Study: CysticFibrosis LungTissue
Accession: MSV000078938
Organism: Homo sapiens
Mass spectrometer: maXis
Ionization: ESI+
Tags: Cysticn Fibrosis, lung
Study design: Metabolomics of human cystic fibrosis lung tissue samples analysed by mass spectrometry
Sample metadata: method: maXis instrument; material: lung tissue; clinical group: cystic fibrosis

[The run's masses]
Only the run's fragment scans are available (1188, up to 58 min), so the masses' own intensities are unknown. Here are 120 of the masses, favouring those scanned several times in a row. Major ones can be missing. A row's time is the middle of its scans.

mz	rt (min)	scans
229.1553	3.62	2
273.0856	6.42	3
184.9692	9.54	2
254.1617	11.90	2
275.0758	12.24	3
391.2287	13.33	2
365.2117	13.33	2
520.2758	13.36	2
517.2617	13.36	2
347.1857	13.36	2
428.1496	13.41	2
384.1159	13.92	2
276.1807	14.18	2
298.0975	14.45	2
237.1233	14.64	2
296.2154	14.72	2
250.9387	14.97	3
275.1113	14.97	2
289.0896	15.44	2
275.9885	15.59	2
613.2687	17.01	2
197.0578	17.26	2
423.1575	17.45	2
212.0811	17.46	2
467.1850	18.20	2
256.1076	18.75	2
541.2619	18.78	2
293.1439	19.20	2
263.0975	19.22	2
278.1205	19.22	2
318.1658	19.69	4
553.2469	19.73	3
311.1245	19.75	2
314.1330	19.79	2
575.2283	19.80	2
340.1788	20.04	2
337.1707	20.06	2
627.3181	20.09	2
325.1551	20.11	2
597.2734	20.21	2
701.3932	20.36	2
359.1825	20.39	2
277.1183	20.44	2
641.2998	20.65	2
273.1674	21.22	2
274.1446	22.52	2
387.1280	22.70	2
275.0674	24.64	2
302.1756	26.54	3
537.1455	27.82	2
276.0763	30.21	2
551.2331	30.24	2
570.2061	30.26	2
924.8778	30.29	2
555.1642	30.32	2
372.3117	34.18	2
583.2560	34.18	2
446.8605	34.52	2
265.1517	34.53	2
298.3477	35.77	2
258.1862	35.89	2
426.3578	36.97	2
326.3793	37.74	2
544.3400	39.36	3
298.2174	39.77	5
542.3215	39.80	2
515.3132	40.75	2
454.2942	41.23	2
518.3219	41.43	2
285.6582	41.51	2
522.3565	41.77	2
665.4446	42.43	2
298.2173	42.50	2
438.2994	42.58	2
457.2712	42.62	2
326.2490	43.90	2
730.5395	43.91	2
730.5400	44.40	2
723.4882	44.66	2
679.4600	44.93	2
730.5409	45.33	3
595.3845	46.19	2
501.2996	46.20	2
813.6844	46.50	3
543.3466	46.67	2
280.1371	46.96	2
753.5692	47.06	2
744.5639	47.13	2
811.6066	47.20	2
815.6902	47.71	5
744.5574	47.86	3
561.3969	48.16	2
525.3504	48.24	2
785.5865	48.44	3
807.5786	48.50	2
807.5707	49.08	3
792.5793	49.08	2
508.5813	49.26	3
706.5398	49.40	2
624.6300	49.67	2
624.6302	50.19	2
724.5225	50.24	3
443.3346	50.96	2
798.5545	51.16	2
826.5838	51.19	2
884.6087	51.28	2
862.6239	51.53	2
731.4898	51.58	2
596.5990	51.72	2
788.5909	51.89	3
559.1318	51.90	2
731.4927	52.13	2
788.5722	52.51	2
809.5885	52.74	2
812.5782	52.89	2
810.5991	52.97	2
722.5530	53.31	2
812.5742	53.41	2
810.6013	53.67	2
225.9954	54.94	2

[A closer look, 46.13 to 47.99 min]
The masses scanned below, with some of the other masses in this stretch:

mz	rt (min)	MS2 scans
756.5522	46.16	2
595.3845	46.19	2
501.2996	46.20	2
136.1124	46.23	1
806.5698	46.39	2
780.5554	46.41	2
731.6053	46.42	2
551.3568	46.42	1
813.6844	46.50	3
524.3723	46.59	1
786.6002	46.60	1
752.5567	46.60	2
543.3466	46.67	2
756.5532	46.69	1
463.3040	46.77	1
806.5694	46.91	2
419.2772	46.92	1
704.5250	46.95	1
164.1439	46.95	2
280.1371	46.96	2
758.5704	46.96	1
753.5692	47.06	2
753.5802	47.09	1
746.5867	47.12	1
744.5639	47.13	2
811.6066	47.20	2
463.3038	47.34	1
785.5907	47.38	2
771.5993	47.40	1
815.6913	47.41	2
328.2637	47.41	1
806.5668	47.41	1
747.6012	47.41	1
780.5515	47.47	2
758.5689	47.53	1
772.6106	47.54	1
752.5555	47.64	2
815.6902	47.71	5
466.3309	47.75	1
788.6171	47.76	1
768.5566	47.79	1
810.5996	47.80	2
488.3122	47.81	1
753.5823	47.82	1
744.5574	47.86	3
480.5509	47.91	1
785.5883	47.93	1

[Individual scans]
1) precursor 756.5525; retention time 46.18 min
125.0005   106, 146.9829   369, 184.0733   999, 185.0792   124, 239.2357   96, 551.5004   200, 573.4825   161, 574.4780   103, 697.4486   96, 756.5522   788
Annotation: Tentative composition C40H80NNaO8P+. This scan alone may not settle the call. (p = 0.70).
Annotated peaks:
  239.2357 = C16H31O+
  756.5522 = precursor

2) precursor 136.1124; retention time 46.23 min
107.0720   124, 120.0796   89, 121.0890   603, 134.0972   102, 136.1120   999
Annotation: The ion is C9H14N+. (p = 0.92).
Annotated peaks:
  120.0796 = C8H10N+
  136.1120 = precursor

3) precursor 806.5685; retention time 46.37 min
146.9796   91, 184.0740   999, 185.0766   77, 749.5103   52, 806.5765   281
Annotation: C46H81NO8P+; most likely C46H80NO8P as [M+H]+. No structure assigned. This scan alone may not settle the call. (p = 0.86).
Annotated peaks:
  749.5103 = C43H74O8P+
  806.5765 = precursor

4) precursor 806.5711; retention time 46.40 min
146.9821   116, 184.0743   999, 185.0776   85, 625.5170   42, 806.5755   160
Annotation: C46H81NO8P+; most likely C46H80NO8P as [M+H]+. No structure assigned. (p = 0.91) Likely class: Glycerophospholipids.

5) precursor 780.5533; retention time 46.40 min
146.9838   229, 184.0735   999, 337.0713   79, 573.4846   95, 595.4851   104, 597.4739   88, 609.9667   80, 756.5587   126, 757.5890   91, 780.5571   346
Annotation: [M+H]+ of PC 36:5, C44H78NO8P. (p = 0.99).
Annotated peaks:
  146.9838 = C4H4O4P+
  184.0735 = C5H15NO4P+
  780.5571 = precursor

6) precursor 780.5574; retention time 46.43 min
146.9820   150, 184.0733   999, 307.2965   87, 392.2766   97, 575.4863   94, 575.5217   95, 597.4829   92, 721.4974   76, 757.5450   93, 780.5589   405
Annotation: Probably PC 36:5, C44H78NO8P, as [M+H]+. (p = 0.84).
Annotated peaks:
  184.0733 = C5H15NO4P+
  307.2965 = C21H39O+
  780.5589 = precursor

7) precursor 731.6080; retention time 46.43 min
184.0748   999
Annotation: The ion is C41H84N2O6P+. (p = 1.00) Likely class: Sphingolipids.

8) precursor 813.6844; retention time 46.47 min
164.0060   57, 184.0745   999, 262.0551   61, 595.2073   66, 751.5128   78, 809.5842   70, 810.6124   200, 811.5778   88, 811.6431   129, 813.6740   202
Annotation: Probably SM 42:2;O2, C47H93N2O6P, as [M+H]+. (p = 0.78)

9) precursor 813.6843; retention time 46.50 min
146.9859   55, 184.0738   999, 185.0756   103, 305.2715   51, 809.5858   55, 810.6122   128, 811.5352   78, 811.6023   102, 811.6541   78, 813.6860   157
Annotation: Probably SM 42:2;O2, C47H93N2O6P, as [M+H]+. (p = 0.81).
Annotated peaks:
  146.9859 = C4H4O4P+
  813.6860 = precursor

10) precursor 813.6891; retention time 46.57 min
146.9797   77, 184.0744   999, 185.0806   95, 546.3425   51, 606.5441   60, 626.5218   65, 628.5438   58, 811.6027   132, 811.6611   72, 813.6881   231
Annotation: C47H94N2O6P+; most likely C47H93N2O6P as [M+H]+. No structure assigned. (p = 0.90). Likely class: Sphingolipids.
Annotated peaks:
  628.5438 = C37H75NO4P+
  813.6881 = precursor

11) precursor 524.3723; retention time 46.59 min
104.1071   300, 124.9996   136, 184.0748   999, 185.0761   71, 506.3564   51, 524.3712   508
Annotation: Tentative composition C26H55NO7P+. (p = 0.85). Likely class: Glycerophospholipids. This scan alone may not settle the call.
Annotated peaks:
  104.1071 = C5H14NO+
  124.9996 = C2H6O4P+
  506.3564 = C26H53NO6P+
  524.3712 = precursor

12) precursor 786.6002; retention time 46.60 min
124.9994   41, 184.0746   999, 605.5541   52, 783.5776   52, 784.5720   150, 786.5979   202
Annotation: The ion is C44H85NO8P+. (p = 1.00). Likely class: Glycerophospholipids.
Annotated peaks:
  124.9994 = C2H6O4P+
  605.5541 = C39H73O4+
  786.5979 = precursor

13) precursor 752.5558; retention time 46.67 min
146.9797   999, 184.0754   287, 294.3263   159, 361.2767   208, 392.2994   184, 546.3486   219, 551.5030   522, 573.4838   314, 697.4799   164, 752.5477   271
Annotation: Tentative composition C43H79NO7P+. This scan alone may not settle the call. (p = 0.70).
Annotated peaks:
  551.5030 = C35H67O4+

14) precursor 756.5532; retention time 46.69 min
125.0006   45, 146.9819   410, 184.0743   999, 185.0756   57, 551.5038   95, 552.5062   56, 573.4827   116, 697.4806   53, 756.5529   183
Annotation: Probably PC 34:3, C42H78NO8P, as [M+H]+. This scan alone may not settle the call. (p = 0.81).
Annotated peaks:
  125.0006 = C2H6O4P+
  551.5038 = C35H67O4+
  697.4806 = C39H70O8P+
  756.5529 = precursor

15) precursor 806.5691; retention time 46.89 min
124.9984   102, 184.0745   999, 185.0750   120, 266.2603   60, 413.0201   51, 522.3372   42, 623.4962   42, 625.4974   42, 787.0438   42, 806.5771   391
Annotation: C46H81NO8P+; most likely C46H80NO8P as [M+H]+. No structure assigned. (p = 0.91). Likely class: Glycerophospholipids.
Annotated peaks:
  124.9984 = C2H6O4P+
  806.5771 = precursor

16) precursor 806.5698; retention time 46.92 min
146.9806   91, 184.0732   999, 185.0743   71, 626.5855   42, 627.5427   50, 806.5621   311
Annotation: C46H81NO8P+; most likely C46H80NO8P as [M+H]+. No structure assigned. (p = 0.92). Likely class: Glycerophospholipids.
Annotated peaks:
  184.0732 = C5H15NO4P+
  806.5621 = precursor

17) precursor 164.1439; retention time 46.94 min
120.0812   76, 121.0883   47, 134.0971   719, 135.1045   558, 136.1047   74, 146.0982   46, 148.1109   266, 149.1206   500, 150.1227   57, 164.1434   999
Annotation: C11H18N+; most likely C11H17N as [M+H]+. No structure assigned. (p = 0.97).
Annotated peaks:
  120.0812 = C8H10N+
  134.0971 = C9H12N+
  148.1109 = C10H14N+
  164.1434 = precursor

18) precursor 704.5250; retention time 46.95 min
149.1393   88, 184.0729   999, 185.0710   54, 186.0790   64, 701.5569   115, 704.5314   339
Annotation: C38H75NO8P+; most likely C38H74NO8P as [M+H]+. No structure assigned. (p = 0.91). Likely class: Glycerophospholipids.
Annotated peaks:
  184.0729 = C5H15NO4P+
  704.5314 = precursor

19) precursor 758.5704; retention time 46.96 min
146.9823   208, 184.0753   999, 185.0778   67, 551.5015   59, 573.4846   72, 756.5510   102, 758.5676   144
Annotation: C42H81NO8P+; most likely C42H80NO8P as [M+H]+. No structure assigned. (p = 0.96). Likely class: Glycerophospholipids.
Annotated peaks:
  573.4846 = C37H65O4+
  758.5676 = precursor

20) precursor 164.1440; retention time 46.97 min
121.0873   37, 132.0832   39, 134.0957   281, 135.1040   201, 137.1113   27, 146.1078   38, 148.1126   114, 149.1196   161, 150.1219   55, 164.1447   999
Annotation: C11H18N+; most likely C11H17N as [M+H]+. No structure assigned. (p = 0.96).
Annotated peaks:
  134.0957 = C9H12N+
  148.1126 = C10H14N+
  164.1447 = precursor

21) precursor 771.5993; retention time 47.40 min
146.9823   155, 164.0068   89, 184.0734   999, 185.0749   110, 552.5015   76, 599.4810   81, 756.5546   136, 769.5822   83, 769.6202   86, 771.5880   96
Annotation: Tentatively the lipid SM 38:3;O3 (C43H83N2O7P, [M+H]+). (p = 0.58).
Annotated peaks:
  184.0734 = C5H15NO4P+
  552.5015 = C34H66NO4+

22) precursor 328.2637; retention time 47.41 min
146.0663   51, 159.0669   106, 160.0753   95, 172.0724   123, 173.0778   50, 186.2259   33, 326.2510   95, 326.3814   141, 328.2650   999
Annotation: The ion is C22H34NO+.

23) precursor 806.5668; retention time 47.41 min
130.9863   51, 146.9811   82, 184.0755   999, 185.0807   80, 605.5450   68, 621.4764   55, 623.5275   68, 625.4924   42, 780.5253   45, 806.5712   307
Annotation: C46H81NO8P+; most likely C46H80NO8P as [M+H]+. No structure assigned. (p = 0.90) Likely class: Glycerophospholipids.

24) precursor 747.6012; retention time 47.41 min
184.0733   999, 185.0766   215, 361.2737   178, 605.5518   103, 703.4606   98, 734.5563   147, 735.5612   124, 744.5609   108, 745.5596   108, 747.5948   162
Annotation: Tentatively the lipid SM 36:1;O3 (C41H83N2O7P, [M+H]+). (p = 0.51).
Annotated peaks:
  184.0733 = C5H15NO4P+
  747.5948 = precursor

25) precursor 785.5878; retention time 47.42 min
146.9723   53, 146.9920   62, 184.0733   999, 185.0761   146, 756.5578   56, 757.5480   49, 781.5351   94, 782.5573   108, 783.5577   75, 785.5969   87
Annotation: Tentative composition C43H82N2O8P+. (p = 0.58).
Annotated peaks:
  184.0733 = C5H15NO4P+
  756.5578 = C42H79NO8P+
  757.5480 = C41H78N2O8P+

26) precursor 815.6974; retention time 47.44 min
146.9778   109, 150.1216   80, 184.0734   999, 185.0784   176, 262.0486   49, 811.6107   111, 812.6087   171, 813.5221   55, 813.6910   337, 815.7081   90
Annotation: C47H96N2O6P+; most likely C47H95N2O6P as [M+H]+. No structure assigned. This scan alone may not settle the call. (p = 0.80).
Annotated peaks:
  184.0734 = C5H15NO4P+
  815.7081 = precursor

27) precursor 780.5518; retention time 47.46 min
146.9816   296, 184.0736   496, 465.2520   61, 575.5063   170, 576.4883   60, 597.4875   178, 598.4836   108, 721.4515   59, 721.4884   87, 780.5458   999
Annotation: The ion is C42H80NNaO8P+. (p = 0.93). Likely class: Glycerophospholipids. Another ion of the same compound would help confirm this.
Annotated peaks:
  146.9816 = C2H5NaO4P+
  780.5458 = precursor

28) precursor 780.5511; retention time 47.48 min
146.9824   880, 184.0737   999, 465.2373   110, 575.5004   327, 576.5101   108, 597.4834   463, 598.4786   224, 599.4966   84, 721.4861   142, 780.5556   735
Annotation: Tentative composition C42H80NNaO8P+. (p = 0.62). Likely class: Glycerophospholipids.
Annotated peaks:
  146.9824 = C2H5NaO4P+
  465.2373 = C23H39NaO6P+
  721.4861 = C39H71NaO8P+
  780.5556 = precursor

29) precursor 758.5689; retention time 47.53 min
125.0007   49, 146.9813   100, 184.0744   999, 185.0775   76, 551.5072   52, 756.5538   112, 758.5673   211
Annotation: C42H81NO8P+; most likely C42H80NO8P as [M+H]+. No structure assigned. (p = 0.96). Likely class: Glycerophospholipids.
Annotated peaks:
  125.0007 = C2H6O4P+
  551.5072 = C35H67O4+
  758.5673 = precursor

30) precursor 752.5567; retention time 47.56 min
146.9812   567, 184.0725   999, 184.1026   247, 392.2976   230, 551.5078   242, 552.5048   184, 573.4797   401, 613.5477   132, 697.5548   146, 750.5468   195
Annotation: Tentative composition C43H79NO7P+. (p = 0.58).
Annotated peaks:
  184.0725 = C5H15NO4P+
  551.5078 = C35H67O4+
  697.5548 = C41H78O6P+

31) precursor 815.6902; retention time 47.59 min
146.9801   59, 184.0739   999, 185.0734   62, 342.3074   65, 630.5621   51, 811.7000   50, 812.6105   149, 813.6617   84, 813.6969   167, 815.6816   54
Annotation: Tentatively the lipid SM 42:1;O2 (C47H95N2O6P, [M+H]+). (p = 0.51)

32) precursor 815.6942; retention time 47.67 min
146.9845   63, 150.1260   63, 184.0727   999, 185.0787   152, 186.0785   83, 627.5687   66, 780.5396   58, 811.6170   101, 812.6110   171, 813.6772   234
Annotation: Tentative composition C47H96N2O6P+. This scan alone may not settle the call. (p = 0.60).
Annotated peaks:
  146.9845 = C4H4O4P+
  184.0727 = C5H15NO4P+

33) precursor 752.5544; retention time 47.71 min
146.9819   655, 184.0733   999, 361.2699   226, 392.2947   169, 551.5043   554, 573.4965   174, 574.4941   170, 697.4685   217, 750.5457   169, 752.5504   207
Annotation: Tentative composition C43H79NO7P+. (p = 0.58).
Annotated peaks:
  184.0733 = C5H15NO4P+
  551.5043 = C35H67O4+

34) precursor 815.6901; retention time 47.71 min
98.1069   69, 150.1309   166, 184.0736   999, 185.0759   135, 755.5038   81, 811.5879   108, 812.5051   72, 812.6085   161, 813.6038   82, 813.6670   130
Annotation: Tentative composition C47H94N2O6P+. What was isolated is the M+2 isotope of that ion. (p = 0.57)

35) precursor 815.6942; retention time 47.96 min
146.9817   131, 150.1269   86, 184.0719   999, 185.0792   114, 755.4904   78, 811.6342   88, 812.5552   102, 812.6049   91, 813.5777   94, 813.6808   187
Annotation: C47H96N2O6P+; most likely C47H95N2O6P as [M+H]+. No structure assigned. This scan alone may not settle the call. (p = 0.73).
Annotated peaks:
  150.1269 = C10H16N+
  184.0719 = C5H15NO4P+

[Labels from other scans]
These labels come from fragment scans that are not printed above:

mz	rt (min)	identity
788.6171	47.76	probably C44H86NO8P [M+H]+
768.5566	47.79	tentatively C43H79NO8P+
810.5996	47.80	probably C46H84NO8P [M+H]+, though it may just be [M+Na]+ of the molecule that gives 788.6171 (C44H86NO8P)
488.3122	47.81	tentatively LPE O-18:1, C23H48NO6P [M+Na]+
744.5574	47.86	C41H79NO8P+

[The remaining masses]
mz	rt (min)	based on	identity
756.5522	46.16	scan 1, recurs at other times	tentatively C40H80NNaO8P+ (perhaps background, or a peak's tail)
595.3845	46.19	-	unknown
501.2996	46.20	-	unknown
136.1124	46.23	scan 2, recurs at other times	C9H14N+ (perhaps background, or a peak's tail)
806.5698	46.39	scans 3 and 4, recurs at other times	probably C46H80NO8P [M+H]+ (perhaps background, or a peak's tail)
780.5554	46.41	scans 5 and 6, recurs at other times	PC 36:5, C44H78NO8P [M+H]+ (perhaps background, or a peak's tail)
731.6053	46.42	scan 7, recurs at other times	C41H84N2O6P+ (perhaps background, or a peak's tail)
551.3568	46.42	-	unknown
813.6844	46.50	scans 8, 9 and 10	likely SM 42:2;O2, C47H93N2O6P [M+H]+
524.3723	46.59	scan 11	tentatively C26H55NO7P+
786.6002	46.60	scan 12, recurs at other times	C44H85NO8P+ (perhaps background, or a peak's tail)
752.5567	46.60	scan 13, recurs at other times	tentatively C43H79NO7P+ (perhaps background, or a peak's tail)
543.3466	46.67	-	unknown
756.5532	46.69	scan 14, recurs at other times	likely PC 34:3, C42H78NO8P [M+H]+ (perhaps background, or a peak's tail)
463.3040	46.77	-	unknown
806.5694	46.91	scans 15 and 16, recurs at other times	probably C46H80NO8P [M+H]+ (perhaps background, or a peak's tail)
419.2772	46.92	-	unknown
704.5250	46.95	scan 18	probably C38H74NO8P [M+H]+
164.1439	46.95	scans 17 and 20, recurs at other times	probably C11H17N [M+H]+ (perhaps background, or a peak's tail)
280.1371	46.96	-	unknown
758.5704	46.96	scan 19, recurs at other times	probably C42H80NO8P [M+H]+ (perhaps background, or a peak's tail)
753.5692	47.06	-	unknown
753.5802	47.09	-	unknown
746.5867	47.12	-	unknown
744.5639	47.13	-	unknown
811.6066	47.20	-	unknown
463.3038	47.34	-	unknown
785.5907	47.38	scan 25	tentatively C43H82N2O8P+
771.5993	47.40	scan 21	tentatively SM 38:3;O3, C43H83N2O7P [M+H]+
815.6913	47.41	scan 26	probably C47H95N2O6P [M+H]+
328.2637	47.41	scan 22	probably C22H34NO+
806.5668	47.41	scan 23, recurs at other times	probably C46H80NO8P [M+H]+ (perhaps background, or a peak's tail)
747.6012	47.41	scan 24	tentatively SM 36:1;O3, C41H83N2O7P [M+H]+
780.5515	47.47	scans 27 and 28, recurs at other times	probably C42H80NNaO8P+ (perhaps background, or a peak's tail)
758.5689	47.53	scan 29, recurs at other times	probably C42H80NO8P [M+H]+ (perhaps background, or a peak's tail)
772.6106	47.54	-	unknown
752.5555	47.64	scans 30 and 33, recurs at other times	tentatively C43H79NO7P+ (perhaps background, or a peak's tail)
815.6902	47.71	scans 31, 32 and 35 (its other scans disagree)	tentatively SM 42:1;O2, C47H95N2O6P [M+H]+
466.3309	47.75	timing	probably [M+H]+ of the molecule that gives 488.3122 (tentatively LPE O-18:1)
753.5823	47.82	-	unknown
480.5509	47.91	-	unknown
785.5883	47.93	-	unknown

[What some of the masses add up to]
- At 47.81 min, 2 masses probably come from one molecule, tentatively LPE O-18:1 (C23H48NO6P): 488.3122 [M+Na]+ and 466.3309 [M+H]+.